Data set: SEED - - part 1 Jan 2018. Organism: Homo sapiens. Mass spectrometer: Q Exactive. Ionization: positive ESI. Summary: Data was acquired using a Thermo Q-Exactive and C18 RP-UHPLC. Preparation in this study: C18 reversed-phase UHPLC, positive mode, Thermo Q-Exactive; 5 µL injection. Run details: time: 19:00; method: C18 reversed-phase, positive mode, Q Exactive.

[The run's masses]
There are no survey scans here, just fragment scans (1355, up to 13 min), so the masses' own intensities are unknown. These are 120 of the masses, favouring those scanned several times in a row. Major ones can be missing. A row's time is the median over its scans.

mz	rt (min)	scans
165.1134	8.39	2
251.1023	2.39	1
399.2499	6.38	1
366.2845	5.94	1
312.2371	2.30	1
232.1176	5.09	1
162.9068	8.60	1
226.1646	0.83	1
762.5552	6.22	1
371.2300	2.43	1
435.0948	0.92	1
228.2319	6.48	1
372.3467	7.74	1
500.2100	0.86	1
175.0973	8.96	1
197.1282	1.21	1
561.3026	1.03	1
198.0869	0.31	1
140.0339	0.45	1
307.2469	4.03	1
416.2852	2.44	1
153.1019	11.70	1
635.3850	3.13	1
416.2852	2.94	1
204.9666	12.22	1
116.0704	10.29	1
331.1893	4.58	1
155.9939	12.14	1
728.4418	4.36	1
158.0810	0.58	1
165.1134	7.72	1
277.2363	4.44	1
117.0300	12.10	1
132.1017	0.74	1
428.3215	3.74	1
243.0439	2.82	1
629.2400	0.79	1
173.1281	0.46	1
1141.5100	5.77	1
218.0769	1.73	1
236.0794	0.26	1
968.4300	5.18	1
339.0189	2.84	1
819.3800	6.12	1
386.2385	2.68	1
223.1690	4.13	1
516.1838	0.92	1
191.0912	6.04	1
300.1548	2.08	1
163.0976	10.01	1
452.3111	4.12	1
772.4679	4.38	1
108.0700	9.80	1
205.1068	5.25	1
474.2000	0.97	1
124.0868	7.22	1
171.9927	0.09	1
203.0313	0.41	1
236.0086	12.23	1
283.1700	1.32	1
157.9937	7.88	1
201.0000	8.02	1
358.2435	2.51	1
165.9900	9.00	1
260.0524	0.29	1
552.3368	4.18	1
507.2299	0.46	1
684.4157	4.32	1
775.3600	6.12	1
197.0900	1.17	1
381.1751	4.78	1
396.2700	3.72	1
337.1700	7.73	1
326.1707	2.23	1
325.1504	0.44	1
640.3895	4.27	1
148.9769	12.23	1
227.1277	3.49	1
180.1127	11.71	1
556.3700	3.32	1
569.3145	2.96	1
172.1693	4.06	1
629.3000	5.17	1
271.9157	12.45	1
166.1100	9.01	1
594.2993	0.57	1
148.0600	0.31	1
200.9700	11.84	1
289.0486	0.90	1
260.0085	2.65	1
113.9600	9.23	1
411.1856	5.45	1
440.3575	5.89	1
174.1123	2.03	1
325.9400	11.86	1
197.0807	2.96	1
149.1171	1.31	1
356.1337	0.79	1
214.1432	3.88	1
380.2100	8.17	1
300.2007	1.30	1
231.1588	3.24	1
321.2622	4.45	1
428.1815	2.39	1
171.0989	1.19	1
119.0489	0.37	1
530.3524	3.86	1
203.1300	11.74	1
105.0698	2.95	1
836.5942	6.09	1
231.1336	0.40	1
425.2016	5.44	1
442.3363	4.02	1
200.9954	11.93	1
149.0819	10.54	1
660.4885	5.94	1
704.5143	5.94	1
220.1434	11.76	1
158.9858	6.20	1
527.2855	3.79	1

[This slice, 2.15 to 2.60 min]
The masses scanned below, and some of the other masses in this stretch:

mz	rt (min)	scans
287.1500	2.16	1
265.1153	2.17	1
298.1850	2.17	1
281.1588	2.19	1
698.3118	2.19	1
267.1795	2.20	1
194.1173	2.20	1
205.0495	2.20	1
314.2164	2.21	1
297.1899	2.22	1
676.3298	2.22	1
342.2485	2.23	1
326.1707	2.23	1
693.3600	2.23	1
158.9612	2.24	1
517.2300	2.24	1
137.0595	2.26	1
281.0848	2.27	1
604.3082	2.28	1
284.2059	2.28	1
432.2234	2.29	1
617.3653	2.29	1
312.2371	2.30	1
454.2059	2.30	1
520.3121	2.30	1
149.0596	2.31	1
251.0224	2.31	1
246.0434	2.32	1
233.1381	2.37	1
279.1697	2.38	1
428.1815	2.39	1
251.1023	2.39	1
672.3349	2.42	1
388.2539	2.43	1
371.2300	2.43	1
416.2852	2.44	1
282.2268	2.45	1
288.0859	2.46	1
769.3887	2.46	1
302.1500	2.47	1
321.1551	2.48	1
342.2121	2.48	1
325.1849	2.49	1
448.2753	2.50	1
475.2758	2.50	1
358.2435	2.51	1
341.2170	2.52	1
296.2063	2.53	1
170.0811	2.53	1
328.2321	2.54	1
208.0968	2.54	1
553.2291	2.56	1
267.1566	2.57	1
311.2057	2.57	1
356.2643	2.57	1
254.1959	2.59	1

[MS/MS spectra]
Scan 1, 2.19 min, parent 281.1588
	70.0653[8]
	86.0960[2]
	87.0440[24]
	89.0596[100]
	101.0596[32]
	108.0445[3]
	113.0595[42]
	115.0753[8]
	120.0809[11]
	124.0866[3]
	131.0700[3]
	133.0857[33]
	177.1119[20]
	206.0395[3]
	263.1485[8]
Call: C12H25O7+ fits the precursor's mass; [M+H]+ of C12H24O7. Structure not assigned.
Fragment ions: 87.0440: C4H7O2+; 89.0596: C4H9O2+; 101.0596: C5H9O2+; 113.0595: C6H9O2+; 115.0753: C6H11O2+; 133.0857: C6H13O3+; 177.1119: C8H17O4+; 263.1485: C12H23O6+

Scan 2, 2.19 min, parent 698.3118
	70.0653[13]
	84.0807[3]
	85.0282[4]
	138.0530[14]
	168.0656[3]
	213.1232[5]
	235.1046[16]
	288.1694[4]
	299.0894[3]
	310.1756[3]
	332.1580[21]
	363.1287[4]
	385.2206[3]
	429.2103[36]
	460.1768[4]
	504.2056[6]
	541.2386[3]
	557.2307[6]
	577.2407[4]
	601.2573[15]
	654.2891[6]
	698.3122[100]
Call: Best ion formula, uncertain: C31H45N7NaO10+. This ion alone may not settle the call. Confidence 0.72.
Fragment ions: 70.0653: C4H8N+; 84.0807: C5H10N+; 85.0282: C4H5O2+; 168.0656: C8H10NO3+; 213.1232: C10H17N2O3+; 557.2307: C24H34N6NaO8+; 577.2407: C29H33N6O7+; 601.2573: C26H38N6NaO9+; 698.3122: C31H45N7NaO10+ precursor

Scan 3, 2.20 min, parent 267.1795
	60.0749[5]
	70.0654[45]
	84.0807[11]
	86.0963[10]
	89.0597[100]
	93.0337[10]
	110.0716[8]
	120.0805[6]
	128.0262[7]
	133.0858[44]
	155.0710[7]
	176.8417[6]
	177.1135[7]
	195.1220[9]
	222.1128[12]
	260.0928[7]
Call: Fragments with one fitting formula: 133.0858 C6H13O3+, 120.0805 C8H10N+, 93.0337 C6H5O+, 89.0597 C4H9O2+, 86.0963 C5H12N+, 84.0807 C5H10N+, 70.0654 C4H8N+. Possible markers: 133.0858 (polyethylene glycol unit), 89.0597 (polyethylene glycol unit), 70.0654 (proline immonium). Formula: undetermined. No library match.

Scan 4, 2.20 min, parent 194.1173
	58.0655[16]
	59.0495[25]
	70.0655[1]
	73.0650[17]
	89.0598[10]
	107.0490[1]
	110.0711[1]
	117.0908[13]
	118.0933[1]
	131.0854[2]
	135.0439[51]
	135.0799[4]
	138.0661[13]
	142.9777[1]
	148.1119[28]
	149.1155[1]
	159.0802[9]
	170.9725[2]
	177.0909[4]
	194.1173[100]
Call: Likely formula C11H15NO2 ([M+H]+, ion C11H16NO2+). Confidence 0.94.
Fragment ions: 58.0655: C3H8N+; 59.0495: C3H7O+; 73.0650: C4H9O+; 117.0908: C6H13O2+; 135.0439: C8H7O2+; 135.0799: C9H11O+; 148.1119: C10H14N+; 159.0802: C11H11O+; 177.0909: C11H13O2+; 194.1173: C11H16NO2+ precursor
Possible structures for C11H15NO2 [M+H]+ (probability): 2-phenyl-2-(propylamino)acetic acid, CCCNC(C(=O)O)c1ccccc1: 0.16; 2-phenyl-2-(propan-2-ylamino)acetic acid, CC(C)NC(C(=O)O)c1ccccc1: 0.05; none of these: 0.79

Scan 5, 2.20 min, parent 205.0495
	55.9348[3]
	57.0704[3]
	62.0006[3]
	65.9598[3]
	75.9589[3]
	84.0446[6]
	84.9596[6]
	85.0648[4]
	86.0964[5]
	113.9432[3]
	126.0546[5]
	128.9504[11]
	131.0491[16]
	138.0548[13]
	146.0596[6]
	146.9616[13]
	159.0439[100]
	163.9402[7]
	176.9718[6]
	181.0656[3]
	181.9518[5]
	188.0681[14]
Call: Likely formula C11H8O4 ([M+H]+, ion C11H9O4+). Confidence 0.84.
Fragment ions: 131.0491: C9H7O+; 159.0439: C10H7O2+

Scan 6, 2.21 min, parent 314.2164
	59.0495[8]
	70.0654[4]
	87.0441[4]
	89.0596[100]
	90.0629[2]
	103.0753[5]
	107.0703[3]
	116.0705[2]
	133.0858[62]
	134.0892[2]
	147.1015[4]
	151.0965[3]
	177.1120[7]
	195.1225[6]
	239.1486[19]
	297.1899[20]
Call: Likely formula C13H28O7 ([M+NH4]+, ion C13H32NO7+). Confidence 1.00. Class: Organooxygen compounds.
Fragment ions: 59.0495: C3H7O+; 89.0596: C4H9O2+; 103.0753: C5H11O2+; 133.0858: C6H13O3+; 147.1015: C7H15O3+; 195.1225: C8H19O5+; 239.1486: C10H23O6+; 297.1899: C13H29O7+

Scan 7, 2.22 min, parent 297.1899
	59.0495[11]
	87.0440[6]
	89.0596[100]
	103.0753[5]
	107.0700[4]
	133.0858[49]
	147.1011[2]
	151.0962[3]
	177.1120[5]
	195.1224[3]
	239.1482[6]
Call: Elutes with scan 6, and the two masses fit one molecule, C13H28O7, as [M+NH4]+ there and [M+H]+ here. That would make the ion C13H29O7+.
Fragment ions: 59.0495: C3H7O+; 87.0440: C4H7O2+; 89.0596: C4H9O2+; 103.0753: C5H11O2+; 107.0700: C4H11O3+; 133.0858: C6H13O3+; 147.1011: C7H15O3+; 151.0962: C6H15O4+; 177.1120: C8H17O4+; 195.1224: C8H19O5+

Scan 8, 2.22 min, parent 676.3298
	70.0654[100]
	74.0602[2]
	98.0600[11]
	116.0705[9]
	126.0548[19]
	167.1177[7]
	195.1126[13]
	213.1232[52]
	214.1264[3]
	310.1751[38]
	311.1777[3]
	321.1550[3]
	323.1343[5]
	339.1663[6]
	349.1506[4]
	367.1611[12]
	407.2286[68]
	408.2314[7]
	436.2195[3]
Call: Likely formula C31H45N7O10 ([M+H]+, ion C31H46N7O10+). Confidence 0.72.
Fragment ions: 70.0654: C4H8N+; 98.0600: C5H8NO+; 116.0705: C5H10NO2+; 126.0548: C6H8NO2+; 167.1177: C9H15N2O+; 195.1126: C10H15N2O2+; 213.1232: C10H17N2O3+; 310.1751: C15H24N3O4+

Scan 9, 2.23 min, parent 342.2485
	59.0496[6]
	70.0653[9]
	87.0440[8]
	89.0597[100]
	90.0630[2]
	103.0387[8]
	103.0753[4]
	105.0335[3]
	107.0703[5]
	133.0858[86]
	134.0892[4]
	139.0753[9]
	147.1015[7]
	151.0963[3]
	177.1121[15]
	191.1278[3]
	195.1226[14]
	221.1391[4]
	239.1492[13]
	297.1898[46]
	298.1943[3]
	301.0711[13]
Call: Likely formula C15H32O7 ([M+NH4]+, ion C15H36NO7+). Confidence 0.77.
Fragment ions: 59.0496: C3H7O+; 87.0440: C4H7O2+; 89.0597: C4H9O2+; 103.0387: C4H7O3+; 107.0703: C4H11O3+; 133.0858: C6H13O3+; 139.0753: C8H11O2+; 147.1015: C7H15O3+; 177.1121: C8H17O4+; 195.1226: C8H19O5+; 239.1492: C10H23O6+; 297.1898: C13H29O7+
Possible structures for C15H32O7 [M+NH4]+ (probability): CC(C)OCCOCCOCCOCCOCCOCCO: 0.14; CCCOCCOCCOCCOCCOCCOCCO: 0.05; none of these: 0.81

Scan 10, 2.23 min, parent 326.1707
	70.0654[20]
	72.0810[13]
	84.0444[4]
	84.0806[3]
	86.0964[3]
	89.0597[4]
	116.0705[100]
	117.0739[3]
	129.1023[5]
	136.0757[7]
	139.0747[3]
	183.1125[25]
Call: Composition C15H24N3O5+; not identified further. Confidence 0.97. Class: Carboxylic acids and derivatives.
Fragment ions: 70.0654: C4H8N+; 72.0810: C4H10N+; 84.0444: C4H6NO+; 89.0597: C4H9O2+; 116.0705: C5H10NO2+; 129.1023: C6H13N2O+; 136.0757: C8H10NO+; 183.1125: C9H15N2O2+
Possible structures (probability): Glu-Val-Pro, CC(C)C(NC(=O)C(N)CCC(=O)O)C(=O)N1CCCC1C(=O)O as [M+H-H2O]+: 0.10; CC(C)C(NC(=O)C1CCC(=O)N1)C(=O)N1CCCC1C(=O)O as [M+H]+ (in silico): 0.07; none of these: 0.83

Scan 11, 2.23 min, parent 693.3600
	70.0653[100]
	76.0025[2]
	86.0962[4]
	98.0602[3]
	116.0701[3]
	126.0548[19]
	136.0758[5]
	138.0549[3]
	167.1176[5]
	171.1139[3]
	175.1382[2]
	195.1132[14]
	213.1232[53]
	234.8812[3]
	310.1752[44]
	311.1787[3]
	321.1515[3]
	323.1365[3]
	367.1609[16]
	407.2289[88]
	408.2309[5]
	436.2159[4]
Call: Fragments with one fitting formula: 126.0548 C6H8NO2+, 70.0653 C4H8N+. Possible markers: 70.0653 (proline immonium). Formula: undetermined. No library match.

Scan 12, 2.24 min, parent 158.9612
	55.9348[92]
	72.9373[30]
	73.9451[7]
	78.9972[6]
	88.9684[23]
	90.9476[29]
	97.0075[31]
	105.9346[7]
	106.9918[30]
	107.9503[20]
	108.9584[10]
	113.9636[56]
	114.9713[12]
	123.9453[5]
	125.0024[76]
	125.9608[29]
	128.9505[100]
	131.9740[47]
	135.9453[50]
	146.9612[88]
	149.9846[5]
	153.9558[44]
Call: Reads as inorganic or metal-containing ion. Confidence 0.80.

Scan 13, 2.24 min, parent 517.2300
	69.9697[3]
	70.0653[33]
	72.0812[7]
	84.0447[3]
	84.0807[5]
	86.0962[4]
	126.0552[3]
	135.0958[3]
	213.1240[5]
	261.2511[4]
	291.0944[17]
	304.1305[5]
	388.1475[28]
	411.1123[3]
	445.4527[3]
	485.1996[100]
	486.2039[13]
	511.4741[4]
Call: Fragments with one fitting formula: 84.0807 C5H10N+, 72.0812 C4H10N+, 70.0653 C4H8N+. Possible markers: 70.0653 (proline immonium). Formula: undetermined. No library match.

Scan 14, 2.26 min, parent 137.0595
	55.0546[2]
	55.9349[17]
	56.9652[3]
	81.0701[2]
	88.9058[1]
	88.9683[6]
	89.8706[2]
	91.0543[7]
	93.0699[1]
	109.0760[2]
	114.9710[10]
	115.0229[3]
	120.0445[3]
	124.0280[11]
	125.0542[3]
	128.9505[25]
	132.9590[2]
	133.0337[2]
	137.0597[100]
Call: Best ion formula, uncertain: C8H9O2+. This spectrum alone may not be enough to confirm it.

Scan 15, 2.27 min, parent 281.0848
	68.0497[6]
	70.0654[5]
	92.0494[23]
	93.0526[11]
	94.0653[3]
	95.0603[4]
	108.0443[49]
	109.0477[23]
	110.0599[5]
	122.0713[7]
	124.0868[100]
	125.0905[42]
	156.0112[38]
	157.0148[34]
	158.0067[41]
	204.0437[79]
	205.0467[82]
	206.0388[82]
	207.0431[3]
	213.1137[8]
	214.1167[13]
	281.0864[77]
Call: Fragments with one fitting formula: 124.0868 C6H10N3+, 122.0713 C6H8N3+, 70.0654 C4H8N+, 68.0497 C4H6N+. Formula: undetermined. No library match.

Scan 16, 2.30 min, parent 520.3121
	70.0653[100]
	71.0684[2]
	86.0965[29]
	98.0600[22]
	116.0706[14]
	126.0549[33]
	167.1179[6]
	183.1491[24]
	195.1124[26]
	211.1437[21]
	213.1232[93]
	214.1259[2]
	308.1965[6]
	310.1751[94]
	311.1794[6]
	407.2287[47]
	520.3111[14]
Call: Likely formula C26H41N5O6 ([M+H]+, ion C26H42N5O6+). Confidence 0.99.
Fragment ions: 70.0653: C4H8N+; 86.0965: C5H12N+; 98.0600: C5H8NO+; 116.0706: C5H10NO2+; 126.0549: C6H8NO2+; 167.1179: C9H15N2O+; 183.1491: C10H19N2O+; 195.1124: C10H15N2O2+; 211.1437: C11H19N2O2+; 213.1232: C10H17N2O3+; 308.1965: C16H26N3O3+; 310.1751: C15H24N3O4+; 407.2287: C20H31N4O5+; 520.3111: C26H42N5O6+ precursor
Possible structures for C26H41N5O6 [M+H]+ (probability): CCC(C)C(N)C(=O)N1CCCC1C(=O)N1CCCC1C(=O)N1CCCC1C(=O)N1CCCC1C(=O)O (in silico): 0.12; CC(C)CC(N)C(=O)N1CCCC1C(=O)N1CCCC1C(=O)N1CCCC1C(=O)N1CCCC1C(=O)O (in silico): 0.08; none of these: 0.80

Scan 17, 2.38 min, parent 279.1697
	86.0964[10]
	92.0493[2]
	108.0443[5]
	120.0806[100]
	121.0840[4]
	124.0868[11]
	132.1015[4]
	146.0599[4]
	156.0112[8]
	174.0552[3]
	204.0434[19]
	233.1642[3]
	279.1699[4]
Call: Likely formula C15H22N2O3 ([M+H]+, ion C15H23N2O3+). Confidence 0.99. Class: Carboxylic acids and derivatives.
Fragment ions: 86.0964: C5H12N+; 108.0443: C6H6NO+; 120.0806: C8H10N+; 132.1015: C6H14NO2+; 279.1699: C15H23N2O3+ precursor
Possible structures for C15H22N2O3 [M+H]+ (probability): H-Phe-Leu-OH, CC(C)CC(NC(=O)C(N)Cc1ccccc1)C(=O)O: 0.06; Phenylalanylisoleucine, CCC(C)C(NC(=O)C(N)Cc1ccccc1)C(=O)O: 0.04; none of these: 0.90

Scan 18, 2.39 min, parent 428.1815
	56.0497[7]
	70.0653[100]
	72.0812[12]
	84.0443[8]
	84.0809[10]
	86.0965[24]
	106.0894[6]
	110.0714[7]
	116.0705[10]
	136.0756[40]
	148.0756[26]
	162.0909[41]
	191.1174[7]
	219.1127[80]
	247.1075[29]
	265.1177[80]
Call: Candidate ion formulas, none certain: C22H26N3O6+, score 0.62. Top candidate: [M+H]+ of C22H25N3O6. If C22H26N3O6+: assigned product ions: 265.1177 C13H17N2O4+, 247.1075 C13H15N2O3+, 219.1127 C12H15N2O2+, 191.1174 C11H15N2O+, 162.0909 C10H12NO+, 148.0756 C9H10NO+, 136.0756 C8H10NO+, 116.0705 C5H10NO2+, 110.0714 C5H8N3+, 86.0965 C5H12N+, 84.0809 C5H10N+, 84.0443 C4H6NO+, 72.0812 C4H10N+, 70.0653 C4H8N+, 56.0497 C3H6N+. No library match.

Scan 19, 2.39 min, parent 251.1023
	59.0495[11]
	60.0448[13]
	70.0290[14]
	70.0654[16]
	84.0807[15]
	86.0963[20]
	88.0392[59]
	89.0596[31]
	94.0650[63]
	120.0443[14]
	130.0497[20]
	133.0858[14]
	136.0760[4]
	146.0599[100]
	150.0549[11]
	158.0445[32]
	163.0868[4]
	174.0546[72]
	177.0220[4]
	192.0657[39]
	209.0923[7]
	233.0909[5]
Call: Level 3: C12H14N2O4 | [M+H]+ | CC(=O)NC(CC(=O)c1ccccc1N)C(=O)O or isomer.
Fragment ions: 60.0448: C2H6NO+; 70.0290: C3H4NO+; 88.0392: C3H6NO2+; 94.0650: C6H8N+; 120.0443: C7H6NO+; 130.0497: C5H8NO3+; 136.0760: C8H10NO+; 146.0599: C9H8NO+; 150.0549: C8H8NO2+; 158.0445: C6H8NO4+; 163.0868: C9H11N2O+; 174.0546: C10H8NO2+; 192.0657: C10H10NO3+; 209.0923: C10H13N2O3+; 233.0909: C12H13N2O3+

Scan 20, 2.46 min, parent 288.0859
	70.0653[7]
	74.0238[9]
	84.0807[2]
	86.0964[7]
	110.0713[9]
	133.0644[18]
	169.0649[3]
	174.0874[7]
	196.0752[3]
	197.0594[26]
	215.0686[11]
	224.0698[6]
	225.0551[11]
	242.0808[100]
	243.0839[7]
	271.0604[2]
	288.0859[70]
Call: Likely formula C15H13NO5 ([M+H]+, ion C15H14NO5+). Confidence 0.79.
Fragment ions: 70.0653: C4H8N+; 74.0238: C2H4NO2+; 133.0644: C9H9O+; 197.0594: C13H9O2+; 224.0698: C14H10NO2+; 225.0551: C14H9O3+; 242.0808: C14H12NO3+; 288.0859: C15H14NO5+ precursor

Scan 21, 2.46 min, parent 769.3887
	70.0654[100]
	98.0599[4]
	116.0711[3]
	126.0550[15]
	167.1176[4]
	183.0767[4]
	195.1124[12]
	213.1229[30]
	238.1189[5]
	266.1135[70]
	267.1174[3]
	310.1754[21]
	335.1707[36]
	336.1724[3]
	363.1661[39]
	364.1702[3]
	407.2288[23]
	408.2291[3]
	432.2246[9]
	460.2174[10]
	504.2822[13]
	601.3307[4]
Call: Best ion formula, uncertain: C42H53N6O8+. Confidence 0.60.
Fragment ions: 70.0654: C4H8N+; 98.0599: C5H8NO+; 126.0550: C6H8NO2+; 183.0767: C8H11N2O3+; 195.1124: C10H15N2O2+; 213.1229: C10H17N2O3+; 238.1189: C11H16N3O3+; 266.1135: C12H16N3O4+; 310.1754: C15H24N3O4+; 363.1661: C17H23N4O5+; 407.2288: C20H31N4O5+; 432.2246: C21H30N5O5+; 460.2174: C22H30N5O6+; 504.2822: C25H38N5O6+
Possible structures for C42H52N6O8 [M+H]+ (probability): CCC(NC(=O)OC)C(=O)N1CCCC1C(=O)Nc1ccc(CC(c2ccccc2)c2ccc(NC(=O)C3CCCN3C(=O)C(CC)NC(=O)OC)cc2)cc1: 0.15; none of these: 0.85

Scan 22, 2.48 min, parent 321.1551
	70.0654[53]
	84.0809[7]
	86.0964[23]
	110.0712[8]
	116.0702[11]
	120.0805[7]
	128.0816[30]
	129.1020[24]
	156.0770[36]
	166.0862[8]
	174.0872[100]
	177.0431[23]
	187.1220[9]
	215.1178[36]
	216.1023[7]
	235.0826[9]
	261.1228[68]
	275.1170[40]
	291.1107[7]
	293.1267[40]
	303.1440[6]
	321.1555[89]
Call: Likely formula C15H20N4O4 ([M+H]+, ion C15H21N4O4+). Confidence 0.94.
Fragment ions: 70.0654: C4H8N+; 84.0809: C5H10N+; 86.0964: C5H12N+; 110.0712: C5H8N3+; 116.0702: C5H10NO2+; 120.0805: C8H10N+; 128.0816: C5H10N3O+; 129.1020: C6H13N2O+; 156.0770: C6H10N3O2+; 166.0862: C9H12NO2+; 174.0872: C6H12N3O3+; 187.1220: C12H15N2+; 215.1178: C13H15N2O+; 216.1023: C13H14NO2+; 235.0826: C10H11N4O3+; 261.1228: C14H17N2O3+; 303.1440: C15H19N4O3+; 321.1555: C15H21N4O4+ precursor
Possible structures for C15H20N4O4 [M+H]+ (probability): NC(N)=NCCCC(=O)C(=O)NC(Cc1ccccc1)C(=O)O (in silico): 0.19; NC(N)=NCCC(C=O)C(=O)NC(Cc1ccccc1)C(=O)O (in silico): 0.03; none of these: 0.78

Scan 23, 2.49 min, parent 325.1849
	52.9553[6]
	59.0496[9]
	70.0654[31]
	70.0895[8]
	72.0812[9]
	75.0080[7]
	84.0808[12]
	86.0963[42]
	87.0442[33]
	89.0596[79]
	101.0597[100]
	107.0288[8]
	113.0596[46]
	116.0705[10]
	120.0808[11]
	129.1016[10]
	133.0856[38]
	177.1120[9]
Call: Fragments with one fitting formula: 120.0808 C8H10N+, 116.0705 C5H10NO2+, 113.0596 C6H9O2+, 101.0597 C5H9O2+, 89.0596 C4H9O2+, 87.0442 C4H7O2+, 86.0963 C5H12N+, 84.0808 C5H10N+, 75.0080 C2H3O3+, 72.0812 C4H10N+, 70.0654 C4H8N+, 59.0496 C3H7O+. Possible markers: 89.0596 (polyethylene glycol unit), 86.0963 (leucine or isoleucine immonium), 70.0654 (proline immonium). Candidate ion formulas, none certain: C15H25N4O4+, score 0.09. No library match.

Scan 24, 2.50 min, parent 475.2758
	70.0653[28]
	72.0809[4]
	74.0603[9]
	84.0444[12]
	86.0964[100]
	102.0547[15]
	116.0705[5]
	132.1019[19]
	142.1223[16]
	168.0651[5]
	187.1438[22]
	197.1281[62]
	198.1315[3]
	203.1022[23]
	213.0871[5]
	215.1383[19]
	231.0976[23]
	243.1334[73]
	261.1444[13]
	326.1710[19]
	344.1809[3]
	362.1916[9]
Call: Likely formula C21H38N4O8 ([M+H]+, ion C21H39N4O8+). Confidence 0.84.
Fragment ions: 70.0653: C4H8N+; 74.0603: C3H8NO+; 84.0444: C4H6NO+; 86.0964: C5H12N+; 102.0547: C4H8NO2+; 116.0705: C5H10NO2+; 132.1019: C6H14NO2+; 142.1223: C8H16NO+; 168.0651: C8H10NO3+; 187.1438: C9H19N2O2+; 197.1281: C10H17N2O2+; 203.1022: C8H15N2O4+; 213.0871: C9H13N2O4+; 215.1383: C10H19N2O3+; 231.0976: C9H15N2O5+; 243.1334: C11H19N2O4+; 261.1444: C11H21N2O5+; 326.1710: C15H24N3O5+; 362.1916: C15H28N3O7+

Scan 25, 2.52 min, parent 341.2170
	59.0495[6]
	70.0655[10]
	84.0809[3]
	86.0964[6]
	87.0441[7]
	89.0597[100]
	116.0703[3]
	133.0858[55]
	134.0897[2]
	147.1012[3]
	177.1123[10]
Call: Likely formula C15H32O8 ([M+H]+, ion C15H33O8+). Confidence 0.95.
Fragment ions: 59.0495: C3H7O+; 87.0441: C4H7O2+; 89.0597: C4H9O2+; 133.0858: C6H13O3+; 177.1123: C8H17O4+
Possible structures for C15H32O8 [M+H]+ (probability): COCCOCCOCCOCCOCCOCCOCCO: 0.19; OCCCOCCOCCOCCOCCOCCOCCO: 0.11; OCCOCCOCCCOCCOCCOCCOCCO (in silico): 0.07; none of these: 0.63

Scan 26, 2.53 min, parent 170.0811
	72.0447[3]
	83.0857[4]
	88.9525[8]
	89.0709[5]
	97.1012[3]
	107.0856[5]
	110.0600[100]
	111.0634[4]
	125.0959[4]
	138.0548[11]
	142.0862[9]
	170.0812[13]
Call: Composition C8H12NO3+; not identified further. Confidence 1.00.
Fragment ions: 110.0600: C6H8NO+; 138.0548: C7H8NO2+; 142.0862: C7H12NO2+; 170.0812: C8H12NO3+ precursor

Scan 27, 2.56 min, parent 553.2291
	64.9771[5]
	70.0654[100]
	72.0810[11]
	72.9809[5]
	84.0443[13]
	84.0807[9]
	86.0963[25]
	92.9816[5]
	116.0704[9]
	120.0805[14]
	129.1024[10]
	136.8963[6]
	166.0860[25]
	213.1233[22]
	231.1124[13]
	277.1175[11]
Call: Fragments with one fitting formula: 129.1024 C6H13N2O+, 120.0805 C8H10N+, 116.0704 C5H10NO2+, 86.0963 C5H12N+, 84.0807 C5H10N+, 84.0443 C4H6NO+, 72.0810 C4H10N+, 70.0654 C4H8N+. Possible markers: 86.0963 (leucine or isoleucine immonium), 70.0654 (proline immonium). Formula: undetermined. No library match.

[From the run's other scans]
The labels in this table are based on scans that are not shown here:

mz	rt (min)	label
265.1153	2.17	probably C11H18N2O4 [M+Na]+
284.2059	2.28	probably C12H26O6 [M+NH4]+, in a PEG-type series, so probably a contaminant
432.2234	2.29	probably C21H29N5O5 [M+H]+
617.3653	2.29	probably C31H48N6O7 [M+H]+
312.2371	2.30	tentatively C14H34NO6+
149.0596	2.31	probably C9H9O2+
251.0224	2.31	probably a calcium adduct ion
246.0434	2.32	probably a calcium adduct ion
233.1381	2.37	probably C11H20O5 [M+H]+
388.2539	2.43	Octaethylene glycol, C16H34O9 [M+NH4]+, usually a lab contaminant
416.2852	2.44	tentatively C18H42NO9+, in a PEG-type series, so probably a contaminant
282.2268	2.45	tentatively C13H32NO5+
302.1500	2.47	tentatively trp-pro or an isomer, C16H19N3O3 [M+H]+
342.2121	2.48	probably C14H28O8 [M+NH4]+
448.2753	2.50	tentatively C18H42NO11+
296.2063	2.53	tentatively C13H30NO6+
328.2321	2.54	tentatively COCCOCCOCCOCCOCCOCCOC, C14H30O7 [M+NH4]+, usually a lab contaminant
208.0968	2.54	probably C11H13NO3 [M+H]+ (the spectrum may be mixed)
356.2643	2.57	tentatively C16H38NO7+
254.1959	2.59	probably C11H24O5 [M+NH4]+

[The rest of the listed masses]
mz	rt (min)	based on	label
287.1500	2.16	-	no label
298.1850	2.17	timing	probably [M+NH4]+ of the molecule that gives 281.1588 (C12H24O7)
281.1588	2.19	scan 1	probably C12H24O7 [M+H]+
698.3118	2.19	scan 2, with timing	probably [M+Na]+ of the molecule that gives 676.3298 (C31H45N7O10)
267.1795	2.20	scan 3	no label
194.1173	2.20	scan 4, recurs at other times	probably C11H15NO2 [M+H]+ (perhaps background, or a peak's tail)
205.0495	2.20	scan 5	probably C11H8O4 [M+H]+
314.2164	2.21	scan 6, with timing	probably [M+NH4]+ of the molecule that gives 297.1899 (C13H28O7)
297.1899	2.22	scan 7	probably C13H28O7 [M+H]+
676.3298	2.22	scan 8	probably C31H45N7O10 [M+H]+
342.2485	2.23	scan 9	probably C15H32O7 [M+NH4]+
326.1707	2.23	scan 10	C15H24N3O5+
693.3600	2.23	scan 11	no label
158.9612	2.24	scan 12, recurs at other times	probably an inorganic or metal-containing ion (perhaps background, or a peak's tail)
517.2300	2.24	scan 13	no label
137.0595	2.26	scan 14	tentatively C8H9O2+
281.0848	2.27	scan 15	no label
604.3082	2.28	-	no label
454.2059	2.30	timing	probably [M+Na]+ of the molecule that gives 432.2234 (C21H29N5O5)
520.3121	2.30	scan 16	probably C26H41N5O6 [M+H]+
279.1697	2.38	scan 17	probably C15H22N2O3 [M+H]+
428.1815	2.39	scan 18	no label
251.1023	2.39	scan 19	tentatively CC(=O)NC(CC(=O)c1ccccc1N)C(=O)O or an isomer, C12H14N2O4 [M+H]+
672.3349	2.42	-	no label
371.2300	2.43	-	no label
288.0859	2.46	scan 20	probably C15H13NO5 [M+H]+
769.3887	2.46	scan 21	tentatively C42H53N6O8+
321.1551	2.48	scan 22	probably C15H20N4O4 [M+H]+
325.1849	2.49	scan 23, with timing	probably [M+H]+ of the molecule that gives 342.2121 (C14H28O8)
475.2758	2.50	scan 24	probably C21H38N4O8 [M+H]+
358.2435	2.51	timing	probably [M+NH4]+ of the molecule that gives 341.2170 (C15H32O8)
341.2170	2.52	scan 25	probably C15H32O8 [M+H]+
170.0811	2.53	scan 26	C8H12NO3+
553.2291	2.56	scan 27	no label
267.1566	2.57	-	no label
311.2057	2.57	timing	probably [M+H]+ of the molecule that gives 328.2321 (tentatively COCCOCCOCCOCCOCCOCCOC), usually a lab contaminant

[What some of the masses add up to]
- At 2.19 min, 2 masses probably come from one molecule, C12H24O7: 281.1588 [M+H]+ and 298.1850 [M+NH4]+.
- At 2.22 min, 2 masses probably come from one molecule, C13H28O7: 297.1899 [M+H]+ and 314.2164 [M+NH4]+.
- At 2.22 min, 2 masses probably come from one molecule, C31H45N7O10: 676.3298 [M+H]+ and 698.3118 [M+Na]+.
- At 2.29 min, 2 masses probably come from one molecule, C21H29N5O5: 432.2234 [M+H]+ and 454.2059 [M+Na]+.
- At 2.48 min, 2 masses probably come from one molecule, C14H28O8: 342.2121 [M+NH4]+ and 325.1849 [M+H]+.
- At 2.52 min, 2 masses probably come from one molecule, C15H32O8: 341.2170 [M+H]+ and 358.2435 [M+NH4]+.
- At 2.54 min, 2 masses probably come from one molecule, tentatively COCCOCCOCCOCCOCCOCCOC (C14H30O7), usually a lab contaminant: 328.2321 [M+NH4]+ and 311.2057 [M+H]+.